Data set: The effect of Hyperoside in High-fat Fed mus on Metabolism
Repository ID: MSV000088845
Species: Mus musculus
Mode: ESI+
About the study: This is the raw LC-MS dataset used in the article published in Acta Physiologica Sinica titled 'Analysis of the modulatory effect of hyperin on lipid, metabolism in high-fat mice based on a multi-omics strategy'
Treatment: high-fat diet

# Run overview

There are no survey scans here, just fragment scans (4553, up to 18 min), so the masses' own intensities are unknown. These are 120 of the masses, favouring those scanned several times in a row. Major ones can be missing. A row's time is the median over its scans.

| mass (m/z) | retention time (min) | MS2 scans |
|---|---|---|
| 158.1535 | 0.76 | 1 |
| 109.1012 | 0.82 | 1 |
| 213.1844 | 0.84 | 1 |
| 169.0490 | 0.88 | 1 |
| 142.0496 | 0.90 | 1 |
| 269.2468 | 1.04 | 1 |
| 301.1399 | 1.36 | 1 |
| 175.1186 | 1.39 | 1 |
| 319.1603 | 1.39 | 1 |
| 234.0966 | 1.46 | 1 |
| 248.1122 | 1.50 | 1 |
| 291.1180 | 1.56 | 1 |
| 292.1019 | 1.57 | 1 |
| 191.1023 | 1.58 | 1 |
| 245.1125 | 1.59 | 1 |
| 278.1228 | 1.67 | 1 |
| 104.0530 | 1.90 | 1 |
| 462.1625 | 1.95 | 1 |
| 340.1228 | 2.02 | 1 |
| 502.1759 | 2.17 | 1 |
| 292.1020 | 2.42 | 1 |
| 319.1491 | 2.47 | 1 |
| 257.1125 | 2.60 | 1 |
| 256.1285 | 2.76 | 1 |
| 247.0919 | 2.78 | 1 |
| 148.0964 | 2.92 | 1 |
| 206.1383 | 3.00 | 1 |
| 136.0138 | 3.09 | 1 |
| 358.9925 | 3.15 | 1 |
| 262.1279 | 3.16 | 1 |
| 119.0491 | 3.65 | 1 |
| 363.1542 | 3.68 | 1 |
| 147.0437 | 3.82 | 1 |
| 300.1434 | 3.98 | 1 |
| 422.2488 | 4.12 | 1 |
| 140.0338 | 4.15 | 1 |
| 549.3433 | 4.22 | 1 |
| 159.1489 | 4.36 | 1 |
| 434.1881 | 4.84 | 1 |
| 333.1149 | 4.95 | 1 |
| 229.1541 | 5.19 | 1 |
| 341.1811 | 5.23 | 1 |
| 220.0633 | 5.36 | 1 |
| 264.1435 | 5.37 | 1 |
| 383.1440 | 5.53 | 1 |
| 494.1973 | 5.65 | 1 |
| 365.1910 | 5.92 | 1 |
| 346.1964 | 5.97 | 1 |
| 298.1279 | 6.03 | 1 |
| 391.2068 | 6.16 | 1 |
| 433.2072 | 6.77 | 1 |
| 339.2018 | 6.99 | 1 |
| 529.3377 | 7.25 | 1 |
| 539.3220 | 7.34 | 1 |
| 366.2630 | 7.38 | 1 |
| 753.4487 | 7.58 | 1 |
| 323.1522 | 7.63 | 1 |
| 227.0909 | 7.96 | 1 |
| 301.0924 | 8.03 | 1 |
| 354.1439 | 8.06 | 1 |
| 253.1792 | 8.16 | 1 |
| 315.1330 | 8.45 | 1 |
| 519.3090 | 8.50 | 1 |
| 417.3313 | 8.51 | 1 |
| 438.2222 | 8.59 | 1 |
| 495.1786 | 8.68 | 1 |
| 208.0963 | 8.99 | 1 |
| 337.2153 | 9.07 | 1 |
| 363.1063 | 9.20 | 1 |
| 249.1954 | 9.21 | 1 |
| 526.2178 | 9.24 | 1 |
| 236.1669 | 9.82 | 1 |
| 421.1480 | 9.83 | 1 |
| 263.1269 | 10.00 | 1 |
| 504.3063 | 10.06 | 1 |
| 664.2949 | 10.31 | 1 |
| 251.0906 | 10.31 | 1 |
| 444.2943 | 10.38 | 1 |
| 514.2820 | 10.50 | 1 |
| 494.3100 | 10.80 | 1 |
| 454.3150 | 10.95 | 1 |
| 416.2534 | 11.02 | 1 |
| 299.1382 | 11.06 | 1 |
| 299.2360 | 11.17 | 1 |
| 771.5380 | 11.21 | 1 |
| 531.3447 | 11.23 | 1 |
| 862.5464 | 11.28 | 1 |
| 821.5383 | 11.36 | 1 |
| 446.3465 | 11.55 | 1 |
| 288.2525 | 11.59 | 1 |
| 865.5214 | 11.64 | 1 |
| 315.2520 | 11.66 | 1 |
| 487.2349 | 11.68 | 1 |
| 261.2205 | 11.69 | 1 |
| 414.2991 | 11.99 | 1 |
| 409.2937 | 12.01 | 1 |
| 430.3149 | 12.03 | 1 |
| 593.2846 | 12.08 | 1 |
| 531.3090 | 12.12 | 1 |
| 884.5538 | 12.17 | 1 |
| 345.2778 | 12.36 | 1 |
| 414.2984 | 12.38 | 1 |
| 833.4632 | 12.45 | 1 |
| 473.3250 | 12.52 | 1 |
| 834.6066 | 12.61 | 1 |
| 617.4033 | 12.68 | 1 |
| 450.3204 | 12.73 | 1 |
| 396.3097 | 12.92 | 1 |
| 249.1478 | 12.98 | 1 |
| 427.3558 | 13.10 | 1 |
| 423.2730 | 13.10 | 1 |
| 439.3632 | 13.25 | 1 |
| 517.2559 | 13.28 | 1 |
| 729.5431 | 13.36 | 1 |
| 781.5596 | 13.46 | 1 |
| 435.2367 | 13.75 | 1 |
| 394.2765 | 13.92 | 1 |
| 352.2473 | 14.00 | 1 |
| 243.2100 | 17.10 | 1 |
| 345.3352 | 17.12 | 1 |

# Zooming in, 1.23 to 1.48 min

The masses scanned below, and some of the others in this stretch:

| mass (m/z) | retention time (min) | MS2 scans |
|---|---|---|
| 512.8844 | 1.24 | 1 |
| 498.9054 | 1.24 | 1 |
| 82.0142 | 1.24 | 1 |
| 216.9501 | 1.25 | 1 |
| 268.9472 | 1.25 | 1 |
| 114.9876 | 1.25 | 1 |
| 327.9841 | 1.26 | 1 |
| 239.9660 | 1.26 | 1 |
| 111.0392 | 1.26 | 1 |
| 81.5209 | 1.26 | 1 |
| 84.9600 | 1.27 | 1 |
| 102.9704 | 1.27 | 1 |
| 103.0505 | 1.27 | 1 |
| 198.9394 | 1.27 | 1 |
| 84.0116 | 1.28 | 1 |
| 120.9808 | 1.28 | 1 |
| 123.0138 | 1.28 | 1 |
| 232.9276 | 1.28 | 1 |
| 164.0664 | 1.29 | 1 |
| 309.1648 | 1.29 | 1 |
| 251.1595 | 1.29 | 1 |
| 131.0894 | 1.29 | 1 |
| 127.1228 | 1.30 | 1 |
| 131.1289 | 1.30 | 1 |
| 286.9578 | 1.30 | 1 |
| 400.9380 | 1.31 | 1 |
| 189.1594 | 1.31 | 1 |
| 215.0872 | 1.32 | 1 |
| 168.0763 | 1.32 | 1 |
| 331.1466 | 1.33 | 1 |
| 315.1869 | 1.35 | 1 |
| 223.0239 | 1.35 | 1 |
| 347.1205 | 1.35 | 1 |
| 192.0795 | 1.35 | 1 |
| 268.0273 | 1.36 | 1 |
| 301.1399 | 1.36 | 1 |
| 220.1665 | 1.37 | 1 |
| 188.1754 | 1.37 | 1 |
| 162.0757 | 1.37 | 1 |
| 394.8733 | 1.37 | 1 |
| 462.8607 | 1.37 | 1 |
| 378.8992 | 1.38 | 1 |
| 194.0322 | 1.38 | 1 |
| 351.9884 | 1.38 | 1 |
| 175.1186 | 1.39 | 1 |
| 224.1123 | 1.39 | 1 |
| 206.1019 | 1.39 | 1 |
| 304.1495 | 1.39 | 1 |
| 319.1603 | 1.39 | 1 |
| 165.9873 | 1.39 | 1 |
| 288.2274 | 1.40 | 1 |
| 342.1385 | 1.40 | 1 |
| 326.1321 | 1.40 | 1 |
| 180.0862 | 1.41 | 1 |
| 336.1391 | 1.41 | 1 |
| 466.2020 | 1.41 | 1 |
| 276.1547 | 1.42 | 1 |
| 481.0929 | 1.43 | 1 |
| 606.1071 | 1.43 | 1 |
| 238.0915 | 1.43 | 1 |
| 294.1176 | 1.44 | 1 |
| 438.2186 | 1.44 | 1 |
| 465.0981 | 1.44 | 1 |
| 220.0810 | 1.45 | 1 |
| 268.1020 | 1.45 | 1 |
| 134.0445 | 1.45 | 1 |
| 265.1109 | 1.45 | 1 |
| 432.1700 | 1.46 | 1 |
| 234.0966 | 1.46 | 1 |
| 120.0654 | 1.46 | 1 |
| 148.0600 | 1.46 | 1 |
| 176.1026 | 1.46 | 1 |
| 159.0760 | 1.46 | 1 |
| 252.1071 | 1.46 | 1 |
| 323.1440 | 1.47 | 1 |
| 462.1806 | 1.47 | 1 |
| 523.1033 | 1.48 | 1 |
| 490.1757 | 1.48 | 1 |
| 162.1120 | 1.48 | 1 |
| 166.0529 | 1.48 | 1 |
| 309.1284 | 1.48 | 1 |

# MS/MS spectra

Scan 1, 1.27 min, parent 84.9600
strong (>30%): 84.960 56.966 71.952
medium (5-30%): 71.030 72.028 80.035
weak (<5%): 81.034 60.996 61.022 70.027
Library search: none. No confident formula. Losses from the precursor: CO to 56.966.

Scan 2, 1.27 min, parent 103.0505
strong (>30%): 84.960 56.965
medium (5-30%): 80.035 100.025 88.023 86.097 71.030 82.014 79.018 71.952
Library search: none. No confident formula.

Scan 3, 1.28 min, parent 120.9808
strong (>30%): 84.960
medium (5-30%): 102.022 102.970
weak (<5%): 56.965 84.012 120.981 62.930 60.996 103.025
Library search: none. No confident formula. Losses from the precursor: H2O to 102.970, 2 H2O to 84.960.

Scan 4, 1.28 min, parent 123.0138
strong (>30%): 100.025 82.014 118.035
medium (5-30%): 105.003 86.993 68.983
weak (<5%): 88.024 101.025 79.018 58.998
Likely magnesium adduct ion: MgC2H6NO2Na+. Estimated probability 0.79.

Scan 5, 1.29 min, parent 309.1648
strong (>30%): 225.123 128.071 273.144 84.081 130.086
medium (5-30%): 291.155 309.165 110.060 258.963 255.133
Level 2: fructosyl-lysine | C12H24N2O7 | [M+H]+ | NC(CCCCNCC(=O)C(O)C(O)C(O)CO)C(=O)O. Class: Carboxylic acids and derivatives.
Peak assignments: 309.165: C12H25N2O7+ (precursor) | 291.155: C12H23N2O6+ (H2O lost) | 273.144: C12H21N2O5+ (2 H2O lost) | 255.133: C12H19N2O4+ (3 H2O lost) | 225.123: C11H17N2O3+ | 130.086: C6H12NO2+ (piece *CCCCC(N)C(=O)O) | 128.071: C6H10NO2+ | 110.060: C6H8NO+ | 84.081: C5H10N+

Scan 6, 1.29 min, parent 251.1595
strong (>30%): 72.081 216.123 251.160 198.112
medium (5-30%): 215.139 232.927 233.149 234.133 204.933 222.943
Likely formula C10H22N2O5 ([M+H]+, ion C10H23N2O5+). Estimated probability 1.00. Class: Organooxygen compounds.
Peak assignments: 251.160: C10H23N2O5+ (precursor) | 234.133: C10H20NO5+ (NH3 lost) | 233.149: C10H21N2O4+ (H2O lost) | 216.123: C10H18NO4+ (H2O + NH3 lost) | 215.139: C10H19N2O3+ (2 H2O lost) | 198.112: C10H16NO3+ (2 H2O + NH3 lost) | 72.081: C4H10N+

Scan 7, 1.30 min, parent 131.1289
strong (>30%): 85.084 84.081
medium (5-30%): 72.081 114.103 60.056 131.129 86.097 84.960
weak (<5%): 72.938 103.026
[M+H]+ of C5H14N4, probably Agmatine, N=C(N)NCCCCN.

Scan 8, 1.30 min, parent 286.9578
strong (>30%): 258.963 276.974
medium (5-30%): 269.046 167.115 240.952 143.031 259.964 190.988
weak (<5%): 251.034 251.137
Likely inorganic or metal-containing ion. Estimated probability 0.80.

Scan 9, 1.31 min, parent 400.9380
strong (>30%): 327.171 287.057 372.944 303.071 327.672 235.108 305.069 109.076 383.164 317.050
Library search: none. No confident formula. Losses from the precursor: CO to 372.944. Small ions: 109.076 C6H9N2+.

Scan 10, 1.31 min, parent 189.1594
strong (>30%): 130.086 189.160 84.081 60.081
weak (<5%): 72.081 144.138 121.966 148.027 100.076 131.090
Ion formula C9H21N2O2+; adduct and structure open. Estimated probability 1.00. Class: Carboxylic acids and derivatives.
Peak assignments: 189.160: C9H21N2O2+ (precursor) | 130.086: C6H12NO2+ (C3H9N lost) | 84.081: C5H10N+ | 60.081: C3H10N+

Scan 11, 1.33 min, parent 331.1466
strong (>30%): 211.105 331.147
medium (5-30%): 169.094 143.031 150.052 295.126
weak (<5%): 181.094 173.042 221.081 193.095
Elutes with scan 5, and the two masses fit one molecule, C12H24N2O7, as [M+H]+ there and [M+Na]+ here. So this ion is probably C12H24N2NaO7+.
Peak assignments: 331.147: C12H24N2NaO7+ (precursor) | 211.105: C8H16N2NaO3+ | 169.094: C6H14N2NaO2+ | 150.052: C6H9NNaO2+ | 143.031: C4H8NaO4+
Candidates for C12H24N2O7 [M+Na]+, with the chance of each: NC(CCCCNC(C=O)C(O)C(O)C(O)CO)C(=O)O 16% | NC(CCCCNC1OC(CO)C(O)C(O)C1O)C(=O)O 8% | NCCCCC(NC(C=O)C(O)C(O)C(O)CO)C(=O)O (in silico) 5% | Glucoselysine, NC(CCCCNC1C(O)OC(CO)C(O)C1O)C(=O)O 3% | something else 68%

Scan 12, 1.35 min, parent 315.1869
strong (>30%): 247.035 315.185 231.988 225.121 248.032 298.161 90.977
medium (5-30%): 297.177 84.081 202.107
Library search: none. No confident formula. Losses from the precursor: NH3 to 298.161, H2O to 297.177.

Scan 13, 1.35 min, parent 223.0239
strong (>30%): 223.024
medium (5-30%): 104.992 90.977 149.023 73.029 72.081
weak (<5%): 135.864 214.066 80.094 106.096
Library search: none. No confident formula. Losses from the precursor: C2H2O3 to 149.023.

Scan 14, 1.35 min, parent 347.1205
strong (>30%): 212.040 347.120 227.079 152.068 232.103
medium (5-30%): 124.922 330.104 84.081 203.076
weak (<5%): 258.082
Elutes with scan 5, and the two masses fit one molecule, C12H24N2O7, as [M+H]+ there and [M+K]+ here. The ion is then C12H24KN2O7+.

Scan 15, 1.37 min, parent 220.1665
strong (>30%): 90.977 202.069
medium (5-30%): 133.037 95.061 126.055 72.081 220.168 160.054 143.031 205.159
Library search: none. No confident formula. Small ions: 72.081 C4H10N+.

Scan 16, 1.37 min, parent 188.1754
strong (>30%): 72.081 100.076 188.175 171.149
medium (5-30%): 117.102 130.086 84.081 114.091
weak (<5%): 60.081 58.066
N1-Acetylspermidine, C9H21N3O, [M+H]+, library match (level 2). SMILES C(N)CCCNCCCNC(C)=O. Compound class: Carboximidic acids and derivatives.
Peak assignments: 188.175: C9H22N3O+ (precursor) | 171.149: C9H19N2O+ (NH3 lost) | 117.102: C5H13N2O+ (piece *NCCCNC(C)=O) | 114.091: C6H12NO+ (C3H10N2 lost) | 100.076: C5H10NO+ (piece *CCCNC(C)=O) | 84.081: C5H10N+ | 72.081: C4H10N+ (piece *CCCCN) | 60.081: C3H10N+ | 58.066: C3H8N+

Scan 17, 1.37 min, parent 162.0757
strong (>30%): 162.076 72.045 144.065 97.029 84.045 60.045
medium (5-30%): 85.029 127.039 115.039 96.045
Ion formula C6H12NO4+; adduct and structure open. Estimated probability 1.00.
Peak assignments: 162.076: C6H12NO4+ (precursor) | 144.065: C6H10NO3+ (H2O lost) | 127.039: C6H7O3+ (H2O + NH3 lost) | 115.039: C5H7O3+ (CH5NO lost) | 97.029: C5H5O2+ | 96.045: C5H6NO+ | 85.029: C4H5O2+ (C2H7NO2 lost) | 84.045: C4H6NO+ (C2H6O3 lost) | 72.045: C3H6NO+ (C3H6O3 lost) | 60.045: C2H6NO+

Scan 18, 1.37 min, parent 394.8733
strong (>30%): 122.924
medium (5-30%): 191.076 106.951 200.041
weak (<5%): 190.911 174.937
Likely inorganic or metal-containing ion. Estimated probability 0.80.

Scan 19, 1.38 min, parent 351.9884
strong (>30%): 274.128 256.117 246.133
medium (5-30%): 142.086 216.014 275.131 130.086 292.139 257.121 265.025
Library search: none. No confident formula. Small ions: 142.086 C7H12NO2+, 130.086 C6H12NO2+.

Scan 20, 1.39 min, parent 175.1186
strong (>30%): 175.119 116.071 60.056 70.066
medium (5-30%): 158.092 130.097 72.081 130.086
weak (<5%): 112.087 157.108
Neutral formula C6H14N4O2 ([M+H]+); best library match Arginine, SMILES N=C(N)NCCCC(N)C(=O)O. Class: Organic acids and derivatives > Carboxylic acids and derivatives.
Peak assignments: 175.119: C6H15N4O2+ (precursor) | 158.092: C6H12N3O2+ (NH3 lost) | 157.108: C6H13N4O+ (H2O lost) | 130.097: C5H12N3O+ (CH3NO lost) | 116.071: C5H10NO2+ (piece *CCCC(N)C(=O)O) | 112.087: C5H10N3+ (CH5NO2 lost) | 72.081: C4H10N+ | 70.066: C4H8N+

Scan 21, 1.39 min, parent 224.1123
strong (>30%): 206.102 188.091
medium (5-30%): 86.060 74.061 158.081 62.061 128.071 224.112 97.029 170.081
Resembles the [M+H]+ spectrum of a known compound (CC(NC(C=O)C(O)C(O)C(O)CO)C(O)O, m/z 254.1234); the precursor differs by -CH2O. Likely C8H17NO6, observed as [M+H]+.
Peak assignments: 224.112: C8H18NO6+ (precursor) | 206.102: C8H16NO5+ (H2O lost) | 188.091: C8H14NO4+ (2 H2O lost) | 170.081: C8H12NO3+ (3 H2O lost) | 158.081: C7H12NO3+ | 128.071: C6H10NO2+ | 97.029: C5H5O2+ | 86.060: C4H8NO+ | 74.061: C3H8NO+ | 62.061: C2H8NO+

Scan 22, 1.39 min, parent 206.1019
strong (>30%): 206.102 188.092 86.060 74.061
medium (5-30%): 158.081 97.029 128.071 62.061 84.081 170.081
Comes out with scan 21, and together they fit one molecule, C8H17NO6, as [M+H]+ there and [M+H-H2O]+ here. So this ion is probably C8H16NO5+.
Peak assignments: 206.102: C8H16NO5+ (precursor) | 188.092: C8H14NO4+ (H2O lost) | 170.081: C8H12NO3+ (2 H2O lost) | 158.081: C7H12NO3+ (CH4O2 lost) | 128.071: C6H10NO2+ (C2H6O3 lost) | 97.029: C5H5O2+ | 86.060: C4H8NO+ | 84.081: C5H10N+ | 74.061: C3H8NO+ | 62.061: C2H8NO+

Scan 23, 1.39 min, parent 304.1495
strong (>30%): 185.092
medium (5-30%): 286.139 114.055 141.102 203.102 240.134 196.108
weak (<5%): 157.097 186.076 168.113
[M+H]+ of C12H21N3O6, probably Nicotianamine, NC(CCNC(CCN1CCC1C(=O)O)C(=O)O)C(=O)O. Estimated probability 0.76. Class: Carboxylic acids and derivatives.
Peak assignments: 286.139: C12H20N3O5+ (H2O lost) | 240.134: C11H18N3O3+ (CH2O2 + H2O lost) | 203.102: C8H15N2O4+ | 196.108: C9H14N3O2+ | 186.076: C8H12NO4+ (piece *C(CCN1CCC1C(=O)O)C(=O)O) | 185.092: C8H13N2O3+ | 157.097: C7H13N2O2+ | 141.102: C7H13N2O+ | 114.055: C5H8NO2+ (piece *CN1CCC1C(=O)O)
Candidates for C12H21N3O6 [M+H]+, with the chance of each: Nicotianamine, NC(CCNC(CCN1CCC1C(=O)O)C(=O)O)C(=O)O 76% | something else 24%

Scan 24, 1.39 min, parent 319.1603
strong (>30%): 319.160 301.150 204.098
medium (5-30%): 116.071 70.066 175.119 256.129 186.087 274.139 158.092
Likely formula C12H22N4O6 ([M+H]+, ion C12H23N4O6+). Estimated probability 0.87. Class: Carboxylic acids and derivatives.
Peak assignments: 319.160: C12H23N4O6+ (precursor) | 301.150: C12H21N4O5+ (H2O lost) | 274.139: C11H20N3O5+ (CH3NO lost) | 256.129: C11H18N3O4+ (CH5NO2 lost) | 204.098: C7H14N3O4+ | 186.087: C7H12N3O3+ | 175.119: C6H15N4O2+ | 158.092: C6H12N3O2+ | 116.071: C5H10NO2+ | 70.066: C4H8N+
Candidates for C12H22N4O6 [M+H]+, with the chance of each: Imidazolone A, NC(CCCN=C1NC(=O)C(CC(O)C(O)CO)N1)C(=O)O 32% | NC1=NC(CC(O)C(O)CO)C(=O)N1CCCC(N)C(=O)O 9% | N=C1NC(=O)C(CC(O)C(O)CO)N1CCCC(N)C(=O)O 7% | CC1(O)NC(=NCCCC(N)C(=O)O)NC(C)(C(=O)O)C1O 4% | something else 48%

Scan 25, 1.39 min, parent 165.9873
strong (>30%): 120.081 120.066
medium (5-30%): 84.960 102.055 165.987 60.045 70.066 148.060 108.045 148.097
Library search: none. No confident formula.

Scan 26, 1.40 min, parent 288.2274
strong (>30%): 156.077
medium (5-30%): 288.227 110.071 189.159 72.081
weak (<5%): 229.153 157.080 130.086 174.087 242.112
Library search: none. Candidate ion formulas, none certain: C14H30N3O3+, score 0.81. Top candidate: [M+H]+ of C14H29N3O3. Assuming C14H30N3O3+: fragments: 189.159 C9H21N2O2+, 156.077 C6H10N3O2+, 110.071 C5H8N3+, 72.081 C4H10N+.

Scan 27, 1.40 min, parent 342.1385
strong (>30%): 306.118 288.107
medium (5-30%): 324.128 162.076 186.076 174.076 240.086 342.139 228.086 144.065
Likely formula C12H23NO10 ([M+H]+, ion C12H24NO10+). Estimated probability 0.98.
Peak assignments: 342.139: C12H24NO10+ (precursor) | 324.128: C12H22NO9+ (H2O lost) | 306.118: C12H20NO8+ (2 H2O lost) | 288.107: C12H18NO7+ (3 H2O lost) | 240.086: C11H14NO5+ | 228.086: C10H14NO5+ | 186.076: C8H12NO4+ | 174.076: C7H12NO4+ | 162.076: C6H12NO4+ | 144.065: C6H10NO3+

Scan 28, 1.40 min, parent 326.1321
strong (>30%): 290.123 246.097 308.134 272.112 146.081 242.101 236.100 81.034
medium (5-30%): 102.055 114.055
Ion formula probably C12H21N3NaO6+. Estimated probability 0.89. Class: Carboxylic acids and derivatives. This ion alone may not settle the call.
Peak assignments: 246.097: C10H16NO6+ (C2H5N2Na lost) | 236.100: C9H15N3NaO3+ (C3H6O3 lost) | 146.081: C6H12NO3+ | 114.055: C5H8NO2+ | 102.055: C4H8NO2+ | 81.034: C5H5O+

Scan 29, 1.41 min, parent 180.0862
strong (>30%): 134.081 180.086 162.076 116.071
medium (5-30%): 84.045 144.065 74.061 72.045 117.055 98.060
Likely formula C6H13NO5 ([M+H]+, ion C6H14NO5+). Estimated probability 0.97.
Peak assignments: 180.086: C6H14NO5+ (precursor) | 162.076: C6H12NO4+ (H2O lost) | 144.065: C6H10NO3+ (2 H2O lost) | 134.081: C5H12NO3+ (CH2O2 lost) | 117.055: C5H9O3+ (CH5NO2 lost) | 116.071: C5H10NO2+ (CH2O2 + H2O lost) | 98.060: C5H8NO+ | 84.045: C4H6NO+ | 74.061: C3H8NO+ | 72.045: C3H6NO+
Candidates for C6H13NO5 [M+H]+, with the chance of each: 2-(2,3,4-trihydroxybutylamino)acetic acid, O=C(O)CNCC(O)C(O)CO 17% | CNC(C(=O)O)C(O)C(O)CO (in silico) 4% | something else 79%

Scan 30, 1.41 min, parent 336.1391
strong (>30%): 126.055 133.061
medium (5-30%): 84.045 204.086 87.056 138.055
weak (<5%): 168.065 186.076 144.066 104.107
[M+H]+ of Aspartylglycosamine (C12H21N3O8); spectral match. CC(=O)NC1C(NC(=O)CC(N)C(=O)O)OC(CO)C(O)C1O. Belongs to Lipids and lipid-like molecules > Fatty Acyls.
Peak assignments: 204.086: C8H14NO5+ HexNAc oxonium | 186.076: C8H12NO4+ | 168.065: C8H10NO3+ | 144.066: C6H10NO3+ | 138.055: C7H8NO2+ | 133.061: C4H9N2O3+ (piece *NC(=O)CC(N)C(=O)O) | 126.055: C6H8NO2+ | 87.056: C3H7N2O+ | 84.045: C4H6NO+

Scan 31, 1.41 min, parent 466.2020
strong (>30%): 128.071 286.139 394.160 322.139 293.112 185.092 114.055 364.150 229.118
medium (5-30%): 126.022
Likely formula C18H31N3O11 ([M+H]+, ion C18H32N3O11+). Estimated probability 0.92.
Peak assignments: 394.160: C18H24N3O7+ | 364.150: C17H22N3O6+ | 322.139: C15H20N3O5+ | 286.139: C12H20N3O5+ | 229.118: C10H17N2O4+ | 185.092: C8H13N2O3+ | 128.071: C6H10NO2+ | 114.055: C5H8NO2+

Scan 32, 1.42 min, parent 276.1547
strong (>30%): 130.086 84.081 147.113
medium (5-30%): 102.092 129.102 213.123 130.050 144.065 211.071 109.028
Level 3: C11H21N3O5 | [M+H]+ | NC(CCCCNC(=O)CCC(N)C(=O)O)C(=O)O or isomer. (Carboxylic acids and derivatives).
Peak assignments: 213.123: C10H17N2O3+ (CH5NO2 lost) | 147.113: C6H15N2O2+ | 130.086: C6H12NO2+ | 130.050: C5H8NO3+ | 129.102: C6H13N2O+ | 102.092: C5H12NO+ | 84.081: C5H10N+

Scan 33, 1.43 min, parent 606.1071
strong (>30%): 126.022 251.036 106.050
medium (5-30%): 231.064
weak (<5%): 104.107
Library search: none. Candidate ion formulas, none certain: C18H30N3O16P2+, score 0.11. Small ions: 106.050 C3H8NO3+.

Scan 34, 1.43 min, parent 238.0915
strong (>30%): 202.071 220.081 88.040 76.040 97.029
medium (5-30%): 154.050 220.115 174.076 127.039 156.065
Likely formula C8H15NO7 ([M+H]+, ion C8H16NO7+). Estimated probability 0.97. Class: Carboxylic acids and derivatives.
Peak assignments: 220.081: C8H14NO6+ (H2O lost) | 202.071: C8H12NO5+ (2 H2O lost) | 174.076: C7H12NO4+ (CH2O2 + H2O lost) | 156.065: C7H10NO3+ | 154.050: C7H8NO3+ | 127.039: C6H7O3+ | 97.029: C5H5O2+ | 88.040: C3H6NO2+ | 76.040: C2H6NO2+

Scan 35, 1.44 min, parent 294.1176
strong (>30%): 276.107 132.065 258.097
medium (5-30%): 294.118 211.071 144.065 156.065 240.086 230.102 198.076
Likely formula C11H19NO8 ([M+H]+, ion C11H20NO8+). Estimated probability 0.98.
Peak assignments: 294.118: C11H20NO8+ (precursor) | 276.107: C11H18NO7+ (H2O lost) | 258.097: C11H16NO6+ (2 H2O lost) | 240.086: C11H14NO5+ (3 H2O lost) | 230.102: C10H16NO5+ (CH2O2 + H2O lost) | 198.076: C9H12NO4+ | 156.065: C7H10NO3+ | 144.065: C6H10NO3+ | 132.065: C5H10NO3+
Candidates for C11H19NO8 [M+H]+, with the chance of each: O=C(O)C1CC(O)CN1C1OC(CO)C(O)C(O)C1O 21% | O=C(O)C1CC(O)CN1CC1(O)OC(CO)C(O)C1O (in silico) 6% | O=C(O)C1C(O)CCN1C1OC(CO)C(O)C(O)C1O 3% | something else 70%

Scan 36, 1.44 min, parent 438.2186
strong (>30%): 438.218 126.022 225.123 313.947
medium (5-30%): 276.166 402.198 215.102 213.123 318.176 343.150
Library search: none. No confident formula. Losses from the precursor: 2 H2O to 402.198, C6H10O5 to 276.166.

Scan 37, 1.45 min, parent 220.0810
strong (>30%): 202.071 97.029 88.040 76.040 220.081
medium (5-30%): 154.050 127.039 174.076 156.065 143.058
Elutes with scan 34, and the two masses fit one molecule, C8H15NO7, as [M+H]+ there and [M+H-H2O]+ here. The ion is then C8H14NO6+.
Peak assignments: 220.081: C8H14NO6+ (precursor) | 202.071: C8H12NO5+ (H2O lost) | 174.076: C7H12NO4+ (CH2O2 lost) | 156.065: C7H10NO3+ (CH2O2 + H2O lost) | 154.050: C7H8NO3+ | 127.039: C6H7O3+ (C2H7NO3 lost) | 97.029: C5H5O2+ | 88.040: C3H6NO2+ | 76.040: C2H6NO2+

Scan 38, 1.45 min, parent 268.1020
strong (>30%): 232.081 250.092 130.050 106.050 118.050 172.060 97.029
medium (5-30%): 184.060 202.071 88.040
Likely formula C9H17NO8 ([M+H]+, ion C9H18NO8+). Estimated probability 1.00.
Peak assignments: 250.092: C9H16NO7+ (H2O lost) | 232.081: C9H14NO6+ (2 H2O lost) | 202.071: C8H12NO5+ | 184.060: C8H10NO4+ | 172.060: C7H10NO4+ | 130.050: C5H8NO3+ | 118.050: C4H8NO3+ | 106.050: C3H8NO3+ | 97.029: C5H5O2+ | 88.040: C3H6NO2+
Candidates for C9H17NO8 [M+H]+, with the chance of each: N-(1-Deoxy-1-fructosyl)serine, O=C(O)C(CO)NCC1(O)OC(CO)C(O)C1O 11% | something else 89%

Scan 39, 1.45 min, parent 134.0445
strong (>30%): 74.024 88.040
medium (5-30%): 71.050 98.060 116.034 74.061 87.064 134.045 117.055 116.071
[M+H]+ of C4H7NO4: Aspartic acid, NC(CC(=O)O)C(=O)O. Estimated probability 0.91. Class: Carboxylic acids and derivatives.
Peak assignments: 134.045: C4H8NO4+ (precursor) | 116.034: C4H6NO3+ (H2O lost) | 88.040: C3H6NO2+ (CH2O2 lost) | 74.024: C2H4NO2+ (C2H4O2 lost)
Candidates for C4H7NO4 [M+H]+, with the chance of each: Aspartic acid, NC(CC(=O)O)C(=O)O 91% | something else 9%

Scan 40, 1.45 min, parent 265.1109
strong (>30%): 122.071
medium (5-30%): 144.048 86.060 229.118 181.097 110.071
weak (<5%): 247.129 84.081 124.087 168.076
Ion formula C12H17N4OS+; adduct and structure open. Estimated probability 0.99. Class: Diazines.
Peak assignments: 144.048: C6H10NOS+ | 122.071: C6H8N3+ | 110.071: C5H8N3+ | 86.060: C4H8NO+ | 84.081: C5H10N+

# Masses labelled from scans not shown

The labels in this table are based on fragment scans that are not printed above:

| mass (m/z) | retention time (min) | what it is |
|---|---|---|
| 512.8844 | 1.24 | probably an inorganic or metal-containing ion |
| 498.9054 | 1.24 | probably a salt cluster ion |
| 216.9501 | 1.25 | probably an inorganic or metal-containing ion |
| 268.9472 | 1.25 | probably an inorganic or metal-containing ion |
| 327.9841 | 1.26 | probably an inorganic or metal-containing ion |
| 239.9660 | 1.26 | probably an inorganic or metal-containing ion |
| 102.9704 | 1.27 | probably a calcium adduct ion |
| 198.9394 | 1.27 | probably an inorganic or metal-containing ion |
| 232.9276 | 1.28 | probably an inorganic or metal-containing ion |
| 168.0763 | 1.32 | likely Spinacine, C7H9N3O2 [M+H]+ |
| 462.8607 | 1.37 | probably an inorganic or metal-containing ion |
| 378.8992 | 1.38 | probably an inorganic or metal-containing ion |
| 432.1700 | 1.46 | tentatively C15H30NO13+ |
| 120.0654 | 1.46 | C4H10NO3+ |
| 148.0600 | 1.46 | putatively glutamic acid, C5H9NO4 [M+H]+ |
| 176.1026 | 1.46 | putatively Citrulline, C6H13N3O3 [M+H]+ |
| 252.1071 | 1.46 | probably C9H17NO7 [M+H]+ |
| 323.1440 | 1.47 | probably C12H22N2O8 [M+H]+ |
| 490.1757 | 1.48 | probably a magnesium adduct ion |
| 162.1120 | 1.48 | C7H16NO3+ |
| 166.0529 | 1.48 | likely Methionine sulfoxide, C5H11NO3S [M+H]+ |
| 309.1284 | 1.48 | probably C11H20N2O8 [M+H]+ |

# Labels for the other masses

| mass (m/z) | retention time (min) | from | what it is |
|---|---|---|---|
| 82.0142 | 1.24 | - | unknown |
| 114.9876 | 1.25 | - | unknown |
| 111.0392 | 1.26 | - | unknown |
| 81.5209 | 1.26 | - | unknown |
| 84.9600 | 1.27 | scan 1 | unknown |
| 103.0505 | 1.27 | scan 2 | unknown |
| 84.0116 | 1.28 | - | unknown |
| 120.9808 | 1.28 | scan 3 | unknown |
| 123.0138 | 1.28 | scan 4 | probably a magnesium adduct ion |
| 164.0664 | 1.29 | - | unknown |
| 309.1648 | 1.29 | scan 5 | putatively fructosyl-lysine, C12H24N2O7 [M+H]+ |
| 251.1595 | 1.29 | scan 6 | probably C10H22N2O5 [M+H]+ |
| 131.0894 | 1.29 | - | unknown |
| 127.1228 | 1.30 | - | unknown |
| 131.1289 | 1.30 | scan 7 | likely Agmatine, C5H14N4 [M+H]+ |
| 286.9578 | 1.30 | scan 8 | probably an inorganic or metal-containing ion |
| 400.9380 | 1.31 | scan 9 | unknown |
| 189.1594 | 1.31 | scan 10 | C9H21N2O2+ |
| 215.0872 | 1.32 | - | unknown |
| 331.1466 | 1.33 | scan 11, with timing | probably [M+Na]+ of the molecule that gives 309.1648 (putatively fructosyl-lysine) |
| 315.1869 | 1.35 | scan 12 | unknown |
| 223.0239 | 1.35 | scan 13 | unknown |
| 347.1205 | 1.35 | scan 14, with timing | probably [M+K]+ of the molecule that gives 309.1648 (putatively fructosyl-lysine) |
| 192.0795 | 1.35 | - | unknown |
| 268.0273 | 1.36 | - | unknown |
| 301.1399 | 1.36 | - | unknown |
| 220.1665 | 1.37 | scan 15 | unknown |
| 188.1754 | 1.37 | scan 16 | putatively N1-Acetylspermidine, C9H21N3O [M+H]+ |
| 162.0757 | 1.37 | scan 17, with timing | probably [M+H-H2O]+ of the molecule that gives 180.0862 (C6H13NO5) |
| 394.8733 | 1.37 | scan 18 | probably an inorganic or metal-containing ion |
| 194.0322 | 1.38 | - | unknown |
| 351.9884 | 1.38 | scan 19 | unknown |
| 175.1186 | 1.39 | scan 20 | putatively Arginine, C6H14N4O2 [M+H]+ |
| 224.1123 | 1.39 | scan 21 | probably C8H17NO6 [M+H]+ |
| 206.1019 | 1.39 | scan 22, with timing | probably [M+H-H2O]+ of the molecule that gives 224.1123 (C8H17NO6) |
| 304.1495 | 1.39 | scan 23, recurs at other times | likely Nicotianamine, C12H21N3O6 [M+H]+ (perhaps background, or a peak's tail) |
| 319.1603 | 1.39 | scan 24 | probably C12H22N4O6 [M+H]+ |
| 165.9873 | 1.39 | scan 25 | unknown |
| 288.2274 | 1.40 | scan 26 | unknown |
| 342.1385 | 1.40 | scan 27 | probably C12H23NO10 [M+H]+ |
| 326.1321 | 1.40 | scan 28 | tentatively C12H21N3NaO6+ |
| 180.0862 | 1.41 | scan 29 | probably C6H13NO5 [M+H]+ |
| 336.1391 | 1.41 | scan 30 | putatively Aspartylglycosamine, C12H21N3O8 [M+H]+ |
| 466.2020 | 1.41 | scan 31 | probably C18H31N3O11 [M+H]+ |
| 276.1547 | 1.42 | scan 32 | tentatively NC(CCCCNC(=O)CCC(N)C(=O)O)C(=O)O or an isomer, C11H21N3O5 [M+H]+ |
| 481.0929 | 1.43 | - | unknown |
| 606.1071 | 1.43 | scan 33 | unknown |
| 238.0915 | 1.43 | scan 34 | probably C8H15NO7 [M+H]+ |
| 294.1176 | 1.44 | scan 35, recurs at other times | probably C11H19NO8 [M+H]+ (perhaps background, or a peak's tail) |
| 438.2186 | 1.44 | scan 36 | unknown |
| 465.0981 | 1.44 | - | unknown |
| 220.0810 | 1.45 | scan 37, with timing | probably [M+H-H2O]+ of the molecule that gives 238.0915 (C8H15NO7) |
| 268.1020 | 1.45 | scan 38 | probably C9H17NO8 [M+H]+ |
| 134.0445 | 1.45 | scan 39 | Aspartic acid, C4H7NO4 [M+H]+ |
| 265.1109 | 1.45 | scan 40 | C12H17N4OS+ |
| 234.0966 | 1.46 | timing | probably [M+H-H2O]+ of the molecule that gives 252.1071 (C9H17NO7) |
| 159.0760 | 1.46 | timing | probably [M+H-NH3]+ of the molecule that gives 176.1026 (putatively Citrulline) |
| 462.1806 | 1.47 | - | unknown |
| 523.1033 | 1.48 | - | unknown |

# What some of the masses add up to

- At 1.29 min, 3 masses probably come from one molecule, putatively fructosyl-lysine (C12H24N2O7): 309.1648 [M+H]+, 331.1466 [M+Na]+ and 347.1205 [M+K]+.
- At 1.39 min, 2 masses probably come from one molecule, C8H17NO6: 224.1123 [M+H]+ and 206.1019 [M+H-H2O]+.
- At 1.41 min, 2 masses probably come from one molecule, C6H13NO5: 180.0862 [M+H]+ and 162.0757 [M+H-H2O]+.
- At 1.43 min, 2 masses probably come from one molecule, C8H15NO7: 238.0915 [M+H]+ and 220.0810 [M+H-H2O]+.
- At 1.46 min, 2 masses probably come from one molecule, putatively Citrulline (C6H13N3O3): 176.1026 [M+H]+ and 159.0760 [M+H-NH3]+.
- At 1.46 min, 2 masses probably come from one molecule, C9H17NO7: 252.1071 [M+H]+ and 234.0966 [M+H-H2O]+.